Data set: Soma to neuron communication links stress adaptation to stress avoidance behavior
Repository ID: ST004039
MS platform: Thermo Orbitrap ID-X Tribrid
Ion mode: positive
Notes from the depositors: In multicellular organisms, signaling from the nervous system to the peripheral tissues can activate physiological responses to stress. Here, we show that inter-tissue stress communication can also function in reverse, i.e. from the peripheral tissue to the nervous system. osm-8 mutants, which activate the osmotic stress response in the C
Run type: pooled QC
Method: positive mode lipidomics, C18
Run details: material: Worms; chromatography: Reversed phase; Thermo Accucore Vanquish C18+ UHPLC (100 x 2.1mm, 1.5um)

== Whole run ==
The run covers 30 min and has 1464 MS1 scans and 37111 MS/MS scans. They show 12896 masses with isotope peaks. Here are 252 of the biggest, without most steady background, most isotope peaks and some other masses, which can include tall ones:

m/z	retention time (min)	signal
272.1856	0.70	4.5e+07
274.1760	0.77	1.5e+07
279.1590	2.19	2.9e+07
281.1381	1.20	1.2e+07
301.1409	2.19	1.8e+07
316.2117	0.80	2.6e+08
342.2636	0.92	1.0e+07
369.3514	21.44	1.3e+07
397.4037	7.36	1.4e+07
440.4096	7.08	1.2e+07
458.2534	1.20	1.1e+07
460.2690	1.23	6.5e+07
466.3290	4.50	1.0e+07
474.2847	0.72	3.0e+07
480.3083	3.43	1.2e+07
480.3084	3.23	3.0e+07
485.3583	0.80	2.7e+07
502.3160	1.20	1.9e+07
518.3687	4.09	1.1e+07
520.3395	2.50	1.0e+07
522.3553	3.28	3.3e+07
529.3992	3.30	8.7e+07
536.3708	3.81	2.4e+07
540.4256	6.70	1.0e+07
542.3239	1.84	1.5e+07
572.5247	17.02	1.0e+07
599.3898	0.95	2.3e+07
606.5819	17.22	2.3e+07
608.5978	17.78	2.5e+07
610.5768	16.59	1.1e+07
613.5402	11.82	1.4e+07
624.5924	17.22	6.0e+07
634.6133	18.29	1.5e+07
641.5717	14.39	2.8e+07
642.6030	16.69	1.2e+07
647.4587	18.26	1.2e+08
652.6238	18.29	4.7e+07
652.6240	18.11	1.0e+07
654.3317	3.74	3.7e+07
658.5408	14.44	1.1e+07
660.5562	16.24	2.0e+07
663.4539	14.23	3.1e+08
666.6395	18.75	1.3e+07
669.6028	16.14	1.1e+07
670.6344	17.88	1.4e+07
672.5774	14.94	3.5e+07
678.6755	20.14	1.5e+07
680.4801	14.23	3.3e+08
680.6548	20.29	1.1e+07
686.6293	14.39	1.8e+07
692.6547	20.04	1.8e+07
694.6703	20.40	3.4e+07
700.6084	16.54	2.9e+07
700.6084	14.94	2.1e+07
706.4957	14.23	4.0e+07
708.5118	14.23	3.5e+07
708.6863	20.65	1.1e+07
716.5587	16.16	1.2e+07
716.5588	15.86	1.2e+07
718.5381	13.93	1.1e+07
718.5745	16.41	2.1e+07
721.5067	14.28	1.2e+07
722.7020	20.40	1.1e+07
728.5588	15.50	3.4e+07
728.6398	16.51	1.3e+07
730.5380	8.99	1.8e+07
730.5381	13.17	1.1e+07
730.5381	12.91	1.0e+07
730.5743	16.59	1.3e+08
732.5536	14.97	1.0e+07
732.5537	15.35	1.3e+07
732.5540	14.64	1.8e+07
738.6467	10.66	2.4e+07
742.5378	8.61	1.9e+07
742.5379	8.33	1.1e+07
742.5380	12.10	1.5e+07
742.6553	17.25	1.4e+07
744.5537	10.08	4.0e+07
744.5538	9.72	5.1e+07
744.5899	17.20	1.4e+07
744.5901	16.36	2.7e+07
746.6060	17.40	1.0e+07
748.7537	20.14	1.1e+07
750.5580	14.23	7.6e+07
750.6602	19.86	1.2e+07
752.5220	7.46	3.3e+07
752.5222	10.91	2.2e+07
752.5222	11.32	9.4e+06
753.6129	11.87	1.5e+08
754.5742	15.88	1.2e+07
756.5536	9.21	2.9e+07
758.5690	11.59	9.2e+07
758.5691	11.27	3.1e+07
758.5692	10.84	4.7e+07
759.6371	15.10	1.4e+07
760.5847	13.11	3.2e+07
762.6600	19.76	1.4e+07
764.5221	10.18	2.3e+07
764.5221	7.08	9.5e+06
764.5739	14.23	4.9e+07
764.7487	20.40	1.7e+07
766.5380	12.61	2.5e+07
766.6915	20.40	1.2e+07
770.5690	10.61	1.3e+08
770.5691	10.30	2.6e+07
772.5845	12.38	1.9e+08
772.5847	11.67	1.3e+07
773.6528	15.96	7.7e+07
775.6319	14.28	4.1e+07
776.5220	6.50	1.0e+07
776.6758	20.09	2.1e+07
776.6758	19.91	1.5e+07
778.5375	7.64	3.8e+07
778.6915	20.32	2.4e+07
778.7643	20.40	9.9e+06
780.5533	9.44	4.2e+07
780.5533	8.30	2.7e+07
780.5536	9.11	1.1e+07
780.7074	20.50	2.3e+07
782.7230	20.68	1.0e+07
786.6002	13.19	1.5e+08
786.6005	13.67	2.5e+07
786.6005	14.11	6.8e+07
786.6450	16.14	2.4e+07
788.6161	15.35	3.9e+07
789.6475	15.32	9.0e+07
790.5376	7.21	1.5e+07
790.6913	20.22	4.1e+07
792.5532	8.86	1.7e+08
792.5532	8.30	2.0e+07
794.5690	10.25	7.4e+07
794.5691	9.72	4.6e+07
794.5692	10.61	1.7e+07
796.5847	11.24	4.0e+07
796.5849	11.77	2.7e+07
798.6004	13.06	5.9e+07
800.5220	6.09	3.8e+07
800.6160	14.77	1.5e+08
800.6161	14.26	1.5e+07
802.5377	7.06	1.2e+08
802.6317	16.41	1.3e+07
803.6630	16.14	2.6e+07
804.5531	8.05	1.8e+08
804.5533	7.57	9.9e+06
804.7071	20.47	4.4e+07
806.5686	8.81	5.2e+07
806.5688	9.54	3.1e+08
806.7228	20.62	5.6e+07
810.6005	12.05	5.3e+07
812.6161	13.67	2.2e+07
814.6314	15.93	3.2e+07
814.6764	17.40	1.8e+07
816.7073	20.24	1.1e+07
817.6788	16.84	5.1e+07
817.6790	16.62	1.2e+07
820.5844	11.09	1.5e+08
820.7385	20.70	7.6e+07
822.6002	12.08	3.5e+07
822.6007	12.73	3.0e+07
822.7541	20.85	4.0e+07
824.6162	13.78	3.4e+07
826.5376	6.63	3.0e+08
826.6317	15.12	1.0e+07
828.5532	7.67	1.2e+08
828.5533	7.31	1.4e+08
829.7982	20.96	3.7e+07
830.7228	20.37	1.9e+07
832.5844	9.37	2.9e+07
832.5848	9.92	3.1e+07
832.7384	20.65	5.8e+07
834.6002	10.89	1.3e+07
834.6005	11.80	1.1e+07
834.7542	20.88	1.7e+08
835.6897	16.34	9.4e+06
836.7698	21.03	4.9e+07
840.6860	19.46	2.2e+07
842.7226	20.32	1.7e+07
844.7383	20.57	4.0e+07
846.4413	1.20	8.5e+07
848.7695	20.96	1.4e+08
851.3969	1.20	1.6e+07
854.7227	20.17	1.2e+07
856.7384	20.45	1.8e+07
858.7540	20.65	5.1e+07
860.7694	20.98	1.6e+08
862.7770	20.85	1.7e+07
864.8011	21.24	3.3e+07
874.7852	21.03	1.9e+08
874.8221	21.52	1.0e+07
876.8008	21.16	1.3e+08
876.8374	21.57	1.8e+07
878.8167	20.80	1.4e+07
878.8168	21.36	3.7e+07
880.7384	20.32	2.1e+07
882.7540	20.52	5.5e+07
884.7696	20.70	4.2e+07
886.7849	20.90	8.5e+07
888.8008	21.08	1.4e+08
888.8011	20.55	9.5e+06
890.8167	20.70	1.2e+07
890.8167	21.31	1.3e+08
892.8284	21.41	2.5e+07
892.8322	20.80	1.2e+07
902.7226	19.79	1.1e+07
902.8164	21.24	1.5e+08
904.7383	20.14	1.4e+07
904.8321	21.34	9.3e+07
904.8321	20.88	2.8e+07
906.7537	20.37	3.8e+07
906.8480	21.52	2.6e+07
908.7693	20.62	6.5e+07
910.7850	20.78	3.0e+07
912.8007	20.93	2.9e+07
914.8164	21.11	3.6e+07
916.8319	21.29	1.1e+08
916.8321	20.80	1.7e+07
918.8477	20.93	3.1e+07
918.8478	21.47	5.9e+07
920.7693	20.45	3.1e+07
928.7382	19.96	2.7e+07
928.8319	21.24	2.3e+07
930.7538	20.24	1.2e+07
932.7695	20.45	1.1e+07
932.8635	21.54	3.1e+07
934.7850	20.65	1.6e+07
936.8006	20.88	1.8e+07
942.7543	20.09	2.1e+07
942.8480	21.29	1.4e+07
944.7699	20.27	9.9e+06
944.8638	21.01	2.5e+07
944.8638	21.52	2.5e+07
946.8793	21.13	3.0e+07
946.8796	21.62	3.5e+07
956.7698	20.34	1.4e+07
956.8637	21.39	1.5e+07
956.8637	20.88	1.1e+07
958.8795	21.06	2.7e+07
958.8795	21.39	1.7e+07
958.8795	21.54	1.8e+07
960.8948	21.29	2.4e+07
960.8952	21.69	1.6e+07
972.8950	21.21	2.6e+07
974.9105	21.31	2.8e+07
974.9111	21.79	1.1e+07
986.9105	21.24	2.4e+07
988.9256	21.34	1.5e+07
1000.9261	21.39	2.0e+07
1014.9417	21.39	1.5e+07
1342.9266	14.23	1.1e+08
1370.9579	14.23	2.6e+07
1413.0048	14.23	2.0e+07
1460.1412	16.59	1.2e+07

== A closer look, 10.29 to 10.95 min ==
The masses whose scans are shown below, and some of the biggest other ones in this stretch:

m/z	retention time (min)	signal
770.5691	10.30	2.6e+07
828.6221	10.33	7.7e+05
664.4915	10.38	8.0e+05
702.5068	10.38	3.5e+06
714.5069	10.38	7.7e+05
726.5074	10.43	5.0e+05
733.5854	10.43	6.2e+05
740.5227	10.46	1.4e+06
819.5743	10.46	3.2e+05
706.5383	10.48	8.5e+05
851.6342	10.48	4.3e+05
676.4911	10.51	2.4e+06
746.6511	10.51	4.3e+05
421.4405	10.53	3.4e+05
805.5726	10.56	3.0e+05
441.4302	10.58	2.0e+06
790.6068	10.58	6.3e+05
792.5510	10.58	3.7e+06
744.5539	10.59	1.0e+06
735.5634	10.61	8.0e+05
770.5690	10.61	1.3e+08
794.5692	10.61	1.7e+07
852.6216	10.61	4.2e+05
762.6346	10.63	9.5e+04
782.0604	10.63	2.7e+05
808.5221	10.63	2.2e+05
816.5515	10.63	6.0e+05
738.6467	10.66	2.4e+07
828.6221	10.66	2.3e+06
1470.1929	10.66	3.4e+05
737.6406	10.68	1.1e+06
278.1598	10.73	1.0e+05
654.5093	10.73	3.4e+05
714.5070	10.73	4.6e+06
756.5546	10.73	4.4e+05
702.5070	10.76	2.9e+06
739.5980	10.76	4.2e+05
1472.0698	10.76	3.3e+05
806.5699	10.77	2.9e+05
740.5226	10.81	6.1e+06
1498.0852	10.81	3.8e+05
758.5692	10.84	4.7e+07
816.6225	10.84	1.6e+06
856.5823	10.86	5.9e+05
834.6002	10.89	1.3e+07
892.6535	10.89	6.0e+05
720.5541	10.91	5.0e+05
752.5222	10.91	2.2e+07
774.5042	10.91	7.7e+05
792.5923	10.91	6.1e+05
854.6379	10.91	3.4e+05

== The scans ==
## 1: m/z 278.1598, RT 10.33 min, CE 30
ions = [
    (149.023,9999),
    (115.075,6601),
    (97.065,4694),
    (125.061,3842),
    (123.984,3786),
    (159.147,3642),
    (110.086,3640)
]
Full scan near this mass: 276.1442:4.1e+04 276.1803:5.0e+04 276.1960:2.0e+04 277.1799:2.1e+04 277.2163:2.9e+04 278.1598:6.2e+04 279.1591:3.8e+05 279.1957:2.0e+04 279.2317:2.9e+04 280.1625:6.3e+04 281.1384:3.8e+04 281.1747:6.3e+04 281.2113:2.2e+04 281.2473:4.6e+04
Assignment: Best ion formula, uncertain: C12H24NO6+.
Annotated peaks:
- 97.065 C6H9O+ loss of C6H15NO5
- 115.075 C6H11O2+ loss of C6H13NO4
- 149.023 C8H5O3+

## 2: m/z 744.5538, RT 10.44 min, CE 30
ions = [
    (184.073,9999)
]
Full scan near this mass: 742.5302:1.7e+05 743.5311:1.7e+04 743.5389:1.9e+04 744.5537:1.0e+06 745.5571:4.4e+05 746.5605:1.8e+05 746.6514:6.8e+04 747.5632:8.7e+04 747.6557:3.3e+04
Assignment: Ion C41H79NO8P+, likely [M+H]+ of C41H78NO8P; structure open. Class: Glycerophospholipids.
Annotated peaks:
- 184.073 C5H15NO4P+

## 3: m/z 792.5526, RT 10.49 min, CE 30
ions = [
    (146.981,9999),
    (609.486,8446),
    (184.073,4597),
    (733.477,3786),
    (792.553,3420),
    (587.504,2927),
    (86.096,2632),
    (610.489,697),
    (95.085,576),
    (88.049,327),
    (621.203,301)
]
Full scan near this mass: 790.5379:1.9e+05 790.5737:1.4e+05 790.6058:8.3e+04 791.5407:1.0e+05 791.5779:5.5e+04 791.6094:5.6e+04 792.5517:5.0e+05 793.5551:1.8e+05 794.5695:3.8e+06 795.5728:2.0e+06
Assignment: Best ion formula, uncertain: C43H80NNaO8P+.
Annotated peaks:
- 86.096 C5H12N+
- 95.085 C7H11+
- 146.981 C2H5NaO4P+
- 733.477 C40H71NaO8P+ loss of C3H9N
- 792.553 C43H80NNaO8P+ precursor

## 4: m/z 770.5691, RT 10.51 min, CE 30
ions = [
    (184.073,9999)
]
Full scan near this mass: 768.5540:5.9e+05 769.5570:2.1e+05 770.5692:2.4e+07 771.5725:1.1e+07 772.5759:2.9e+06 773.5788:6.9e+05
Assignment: Ion C43H81NO8P+, likely [M+H]+ of C43H80NO8P; structure open. Class: Glycerophospholipids.
Annotated peaks:
- 184.073 C5H15NO4P+

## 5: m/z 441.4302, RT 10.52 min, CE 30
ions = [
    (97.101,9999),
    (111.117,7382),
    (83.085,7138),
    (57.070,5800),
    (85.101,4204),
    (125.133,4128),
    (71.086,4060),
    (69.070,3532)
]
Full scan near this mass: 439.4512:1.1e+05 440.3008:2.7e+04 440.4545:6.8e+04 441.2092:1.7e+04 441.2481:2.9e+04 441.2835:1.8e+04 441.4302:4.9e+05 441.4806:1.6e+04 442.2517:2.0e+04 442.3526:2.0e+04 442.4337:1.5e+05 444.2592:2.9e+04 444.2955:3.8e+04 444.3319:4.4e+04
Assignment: The ion is C28H57O3+.
Annotated peaks:
- 57.070 C4H9+
- 69.070 C5H9+
- 71.086 C5H11+
- 83.085 C6H11+
- 85.101 C6H13+
- 97.101 C7H13+
- 111.117 C8H15+
- 125.133 C9H17+

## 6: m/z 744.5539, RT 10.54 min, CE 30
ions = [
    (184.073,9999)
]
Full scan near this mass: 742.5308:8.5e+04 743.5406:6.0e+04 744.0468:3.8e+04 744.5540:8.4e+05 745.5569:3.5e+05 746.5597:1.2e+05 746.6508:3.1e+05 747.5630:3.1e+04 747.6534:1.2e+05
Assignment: Ion C41H79NO8P+, likely [M+H]+ of C41H78NO8P; structure open.
Annotated peaks:
- 184.073 C5H15NO4P+

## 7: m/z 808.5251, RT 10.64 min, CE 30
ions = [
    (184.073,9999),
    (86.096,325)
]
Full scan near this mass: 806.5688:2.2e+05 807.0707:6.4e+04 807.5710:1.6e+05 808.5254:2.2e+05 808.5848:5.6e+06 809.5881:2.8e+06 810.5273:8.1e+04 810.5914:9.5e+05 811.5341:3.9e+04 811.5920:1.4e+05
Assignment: Comes out with scan 4, and the two masses fit one molecule, C43H80NO8P, as [M+H]+ there and [M+K]+ here. That would make the ion C43H80KNO8P+.

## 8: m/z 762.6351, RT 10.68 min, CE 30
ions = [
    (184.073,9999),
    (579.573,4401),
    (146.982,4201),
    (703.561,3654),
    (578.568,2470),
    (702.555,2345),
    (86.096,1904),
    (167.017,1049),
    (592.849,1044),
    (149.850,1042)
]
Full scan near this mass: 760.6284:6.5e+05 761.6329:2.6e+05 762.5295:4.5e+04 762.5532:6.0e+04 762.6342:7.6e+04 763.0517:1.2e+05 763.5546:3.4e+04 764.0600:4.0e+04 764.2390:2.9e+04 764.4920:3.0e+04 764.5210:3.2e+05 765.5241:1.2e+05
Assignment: Precursor loses C3H9N to 703.561. Fragments with one fitting formula: 86.096 C5H12N+. No formula scored well. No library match. The spectrum may be mixed.

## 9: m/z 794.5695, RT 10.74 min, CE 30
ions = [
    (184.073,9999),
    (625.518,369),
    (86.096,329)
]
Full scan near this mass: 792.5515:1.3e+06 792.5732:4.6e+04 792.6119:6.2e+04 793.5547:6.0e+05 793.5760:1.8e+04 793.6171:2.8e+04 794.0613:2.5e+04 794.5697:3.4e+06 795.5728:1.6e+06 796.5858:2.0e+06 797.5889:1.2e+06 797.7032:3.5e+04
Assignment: The ion is C45H81NO8P+. Class: Glycerophospholipids.
Annotated peaks:
- 184.073 C5H15NO4P+

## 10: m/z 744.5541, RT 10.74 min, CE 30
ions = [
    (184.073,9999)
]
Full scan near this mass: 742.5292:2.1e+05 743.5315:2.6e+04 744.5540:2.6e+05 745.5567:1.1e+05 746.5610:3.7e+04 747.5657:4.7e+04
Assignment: The ion is C41H79NO8P+.
Annotated peaks:
- 184.073 C5H15NO4P+

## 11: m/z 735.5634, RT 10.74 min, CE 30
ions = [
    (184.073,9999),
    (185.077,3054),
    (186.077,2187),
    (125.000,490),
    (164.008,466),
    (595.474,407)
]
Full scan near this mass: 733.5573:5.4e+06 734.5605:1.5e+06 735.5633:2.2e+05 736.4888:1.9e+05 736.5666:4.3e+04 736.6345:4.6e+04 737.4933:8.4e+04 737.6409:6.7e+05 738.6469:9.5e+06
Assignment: The ion is C39H80N2O8P+. This ion alone may not settle the call.
Annotated peaks:
- 125.000 C2H6O4P+
- 184.073 C5H15NO4P+

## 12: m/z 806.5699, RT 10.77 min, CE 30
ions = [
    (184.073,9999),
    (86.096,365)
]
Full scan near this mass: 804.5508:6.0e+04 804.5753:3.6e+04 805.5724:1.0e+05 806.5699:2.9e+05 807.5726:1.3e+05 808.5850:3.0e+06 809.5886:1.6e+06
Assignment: Lipid PC 38:6 (C46H80NO8P, [M+H]+); chains and positions are not fixed.
Annotated peaks:
- 184.073 C5H15NO4P+

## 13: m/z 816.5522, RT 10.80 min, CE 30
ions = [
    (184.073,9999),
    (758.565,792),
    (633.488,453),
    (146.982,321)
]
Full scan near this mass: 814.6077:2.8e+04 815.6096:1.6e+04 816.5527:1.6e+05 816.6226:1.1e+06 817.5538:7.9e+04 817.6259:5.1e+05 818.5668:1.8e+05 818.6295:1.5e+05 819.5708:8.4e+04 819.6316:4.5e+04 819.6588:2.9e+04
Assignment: The ion is C45H80NNaO8P+. Class: Glycerophospholipids. This ion alone may not settle the call.
Annotated peaks:
- 633.488 C42H65O4+

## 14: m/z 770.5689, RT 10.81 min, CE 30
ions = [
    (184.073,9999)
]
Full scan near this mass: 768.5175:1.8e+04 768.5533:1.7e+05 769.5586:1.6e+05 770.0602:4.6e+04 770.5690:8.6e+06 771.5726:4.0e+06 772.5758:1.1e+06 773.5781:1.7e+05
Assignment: Ion C43H81NO8P+, likely [M+H]+ of C43H80NO8P; structure open.
Annotated peaks:
- 184.073 C5H15NO4P+

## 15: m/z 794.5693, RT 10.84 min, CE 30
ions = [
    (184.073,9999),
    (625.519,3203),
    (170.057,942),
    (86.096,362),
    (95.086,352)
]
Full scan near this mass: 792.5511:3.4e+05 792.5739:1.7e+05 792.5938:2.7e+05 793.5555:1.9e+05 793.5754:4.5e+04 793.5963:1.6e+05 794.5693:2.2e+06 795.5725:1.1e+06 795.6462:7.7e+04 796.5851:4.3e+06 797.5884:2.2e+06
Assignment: The ion is C45H81NO8P+. Class: Glycerophospholipids.
Annotated peaks:
- 170.057 C4H13NO4P+
- 184.073 C5H15NO4P+
- 625.519 C41H69O4+ loss of C4H12NO4P

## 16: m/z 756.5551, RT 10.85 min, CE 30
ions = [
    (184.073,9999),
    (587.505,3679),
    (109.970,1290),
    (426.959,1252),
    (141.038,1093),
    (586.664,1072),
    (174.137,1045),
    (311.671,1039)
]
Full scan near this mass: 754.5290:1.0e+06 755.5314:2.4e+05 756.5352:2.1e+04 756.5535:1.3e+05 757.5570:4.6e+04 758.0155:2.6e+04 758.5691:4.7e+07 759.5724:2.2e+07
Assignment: PC 34:3, C42H78NO8P, [M+H]+; phosphatidylcholine by its class-specific fragments.
Annotated peaks:
- 184.073 C5H15NO4P+
- 587.505 C41H65NO+•

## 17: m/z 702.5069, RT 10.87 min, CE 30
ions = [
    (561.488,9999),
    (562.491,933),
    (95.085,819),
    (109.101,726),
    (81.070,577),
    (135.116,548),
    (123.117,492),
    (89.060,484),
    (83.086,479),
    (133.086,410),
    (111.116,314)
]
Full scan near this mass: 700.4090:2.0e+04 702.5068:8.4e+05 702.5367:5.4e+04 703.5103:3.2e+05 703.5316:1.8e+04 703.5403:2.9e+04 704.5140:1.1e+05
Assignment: Lipid: PE 33:2 (C38H72NO8P, [M+H]+).
Annotated peaks:
- 81.070 C6H9+
- 83.086 C6H11+
- 95.085 C7H11+
- 109.101 C8H13+
- 123.117 C9H15+
- 135.116 C10H15+
- 561.488 C36H65O4+ loss of C2H8NO4P

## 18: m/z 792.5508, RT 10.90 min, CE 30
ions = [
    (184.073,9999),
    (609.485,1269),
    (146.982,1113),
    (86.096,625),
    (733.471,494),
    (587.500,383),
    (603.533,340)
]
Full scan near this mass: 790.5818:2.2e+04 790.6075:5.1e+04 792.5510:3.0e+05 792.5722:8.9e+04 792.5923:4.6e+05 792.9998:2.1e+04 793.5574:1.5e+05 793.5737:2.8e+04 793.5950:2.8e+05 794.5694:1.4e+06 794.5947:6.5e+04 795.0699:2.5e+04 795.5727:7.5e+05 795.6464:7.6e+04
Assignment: Best ion formula, uncertain: C45H79NO8P+.
Annotated peaks:
- 86.096 C5H12N+
- 184.073 C5H15NO4P+

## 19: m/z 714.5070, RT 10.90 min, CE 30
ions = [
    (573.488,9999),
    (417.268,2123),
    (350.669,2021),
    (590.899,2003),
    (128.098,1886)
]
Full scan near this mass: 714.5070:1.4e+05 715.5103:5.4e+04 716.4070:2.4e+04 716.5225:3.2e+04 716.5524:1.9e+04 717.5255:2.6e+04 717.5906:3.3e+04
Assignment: Level 3: PE 34:3 | C39H72NO8P | [M+H]+.
Annotated peaks:
- 573.488 C37H65O4+ loss of C2H8NO4P

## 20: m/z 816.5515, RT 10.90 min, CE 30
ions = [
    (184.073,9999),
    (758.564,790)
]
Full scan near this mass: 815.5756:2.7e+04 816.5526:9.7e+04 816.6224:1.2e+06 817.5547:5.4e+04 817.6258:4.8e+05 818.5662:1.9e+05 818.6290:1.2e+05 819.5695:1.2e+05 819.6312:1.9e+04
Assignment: The ion is C45H80NNaO8P+. Class: Glycerophospholipids. This ion alone may not settle the call.

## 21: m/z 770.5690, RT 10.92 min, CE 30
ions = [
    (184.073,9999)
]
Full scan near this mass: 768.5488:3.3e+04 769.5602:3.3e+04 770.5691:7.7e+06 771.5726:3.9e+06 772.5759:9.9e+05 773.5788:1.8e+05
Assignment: Ion C43H81NO8P+, likely [M+H]+ of C43H80NO8P; structure open. Class: Glycerophospholipids.
Annotated peaks:
- 184.073 C5H15NO4P+

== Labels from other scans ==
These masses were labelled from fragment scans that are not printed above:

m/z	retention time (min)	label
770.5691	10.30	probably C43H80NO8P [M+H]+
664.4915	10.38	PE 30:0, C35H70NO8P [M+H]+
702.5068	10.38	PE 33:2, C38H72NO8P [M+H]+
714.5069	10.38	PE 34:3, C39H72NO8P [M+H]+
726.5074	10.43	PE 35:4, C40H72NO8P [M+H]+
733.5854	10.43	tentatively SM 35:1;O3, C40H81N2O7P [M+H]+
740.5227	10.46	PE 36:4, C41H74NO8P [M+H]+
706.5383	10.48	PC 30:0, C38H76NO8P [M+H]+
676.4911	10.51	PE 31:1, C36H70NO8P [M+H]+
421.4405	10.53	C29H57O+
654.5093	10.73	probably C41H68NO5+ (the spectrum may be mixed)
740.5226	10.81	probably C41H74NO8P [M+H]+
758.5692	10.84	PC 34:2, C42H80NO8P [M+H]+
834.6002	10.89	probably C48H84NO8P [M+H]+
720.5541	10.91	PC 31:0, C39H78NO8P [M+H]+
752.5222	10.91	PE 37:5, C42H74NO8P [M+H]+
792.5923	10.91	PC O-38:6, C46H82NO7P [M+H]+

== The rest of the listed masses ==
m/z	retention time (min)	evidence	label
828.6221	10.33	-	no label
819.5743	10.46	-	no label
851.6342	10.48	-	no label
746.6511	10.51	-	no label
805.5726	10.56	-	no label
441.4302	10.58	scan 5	C28H57O3+
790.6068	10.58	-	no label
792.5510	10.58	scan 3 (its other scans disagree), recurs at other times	tentatively C43H80NNaO8P+ (perhaps background, or a peak's tail)
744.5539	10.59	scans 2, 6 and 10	probably C41H78NO8P [M+H]+
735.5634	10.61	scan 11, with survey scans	probably an isotope peak of 732.5536, and not the ion that its scan alone suggests
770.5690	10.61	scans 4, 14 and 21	probably C43H80NO8P [M+H]+
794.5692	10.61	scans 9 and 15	C45H81NO8P+
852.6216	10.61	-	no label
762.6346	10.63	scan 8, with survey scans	probably an isotope peak of 760.6284
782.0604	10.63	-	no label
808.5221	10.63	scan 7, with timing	probably [M+K]+ of the molecule that gives 770.5690 (C43H80NO8P)
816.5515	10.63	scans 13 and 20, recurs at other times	probably C45H80NNaO8P+ (perhaps background, or a peak's tail)
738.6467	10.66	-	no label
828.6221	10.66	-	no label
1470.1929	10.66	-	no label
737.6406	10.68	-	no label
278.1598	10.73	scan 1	tentatively C12H24NO6+
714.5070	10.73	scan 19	PE 34:3, C39H72NO8P [M+H]+
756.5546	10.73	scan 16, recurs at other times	PC 34:3, C42H78NO8P [M+H]+ (perhaps background, or a peak's tail)
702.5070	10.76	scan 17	PE 33:2, C38H72NO8P [M+H]+
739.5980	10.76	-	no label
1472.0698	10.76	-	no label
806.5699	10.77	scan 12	PC 38:6, C46H80NO8P [M+H]+
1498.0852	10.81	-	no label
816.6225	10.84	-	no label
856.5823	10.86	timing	probably [M+Na]+ of the molecule that gives 834.6002 (C48H84NO8P)
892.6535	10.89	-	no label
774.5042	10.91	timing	probably [M+Na]+ of the molecule that gives 752.5222 (PE 37:5)
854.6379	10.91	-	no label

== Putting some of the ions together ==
- At 10.61 min, 2 masses probably come from one molecule, C43H80NO8P: 770.5690 [M+H]+ and 808.5221 [M+K]+.
- At 10.89 min, 2 masses probably come from one molecule, C48H84NO8P: 834.6002 [M+H]+ and 856.5823 [M+Na]+.
- At 10.91 min, 2 masses probably come from one molecule, PE 37:5 (C42H74NO8P): 752.5222 [M+H]+ and 774.5042 [M+Na]+.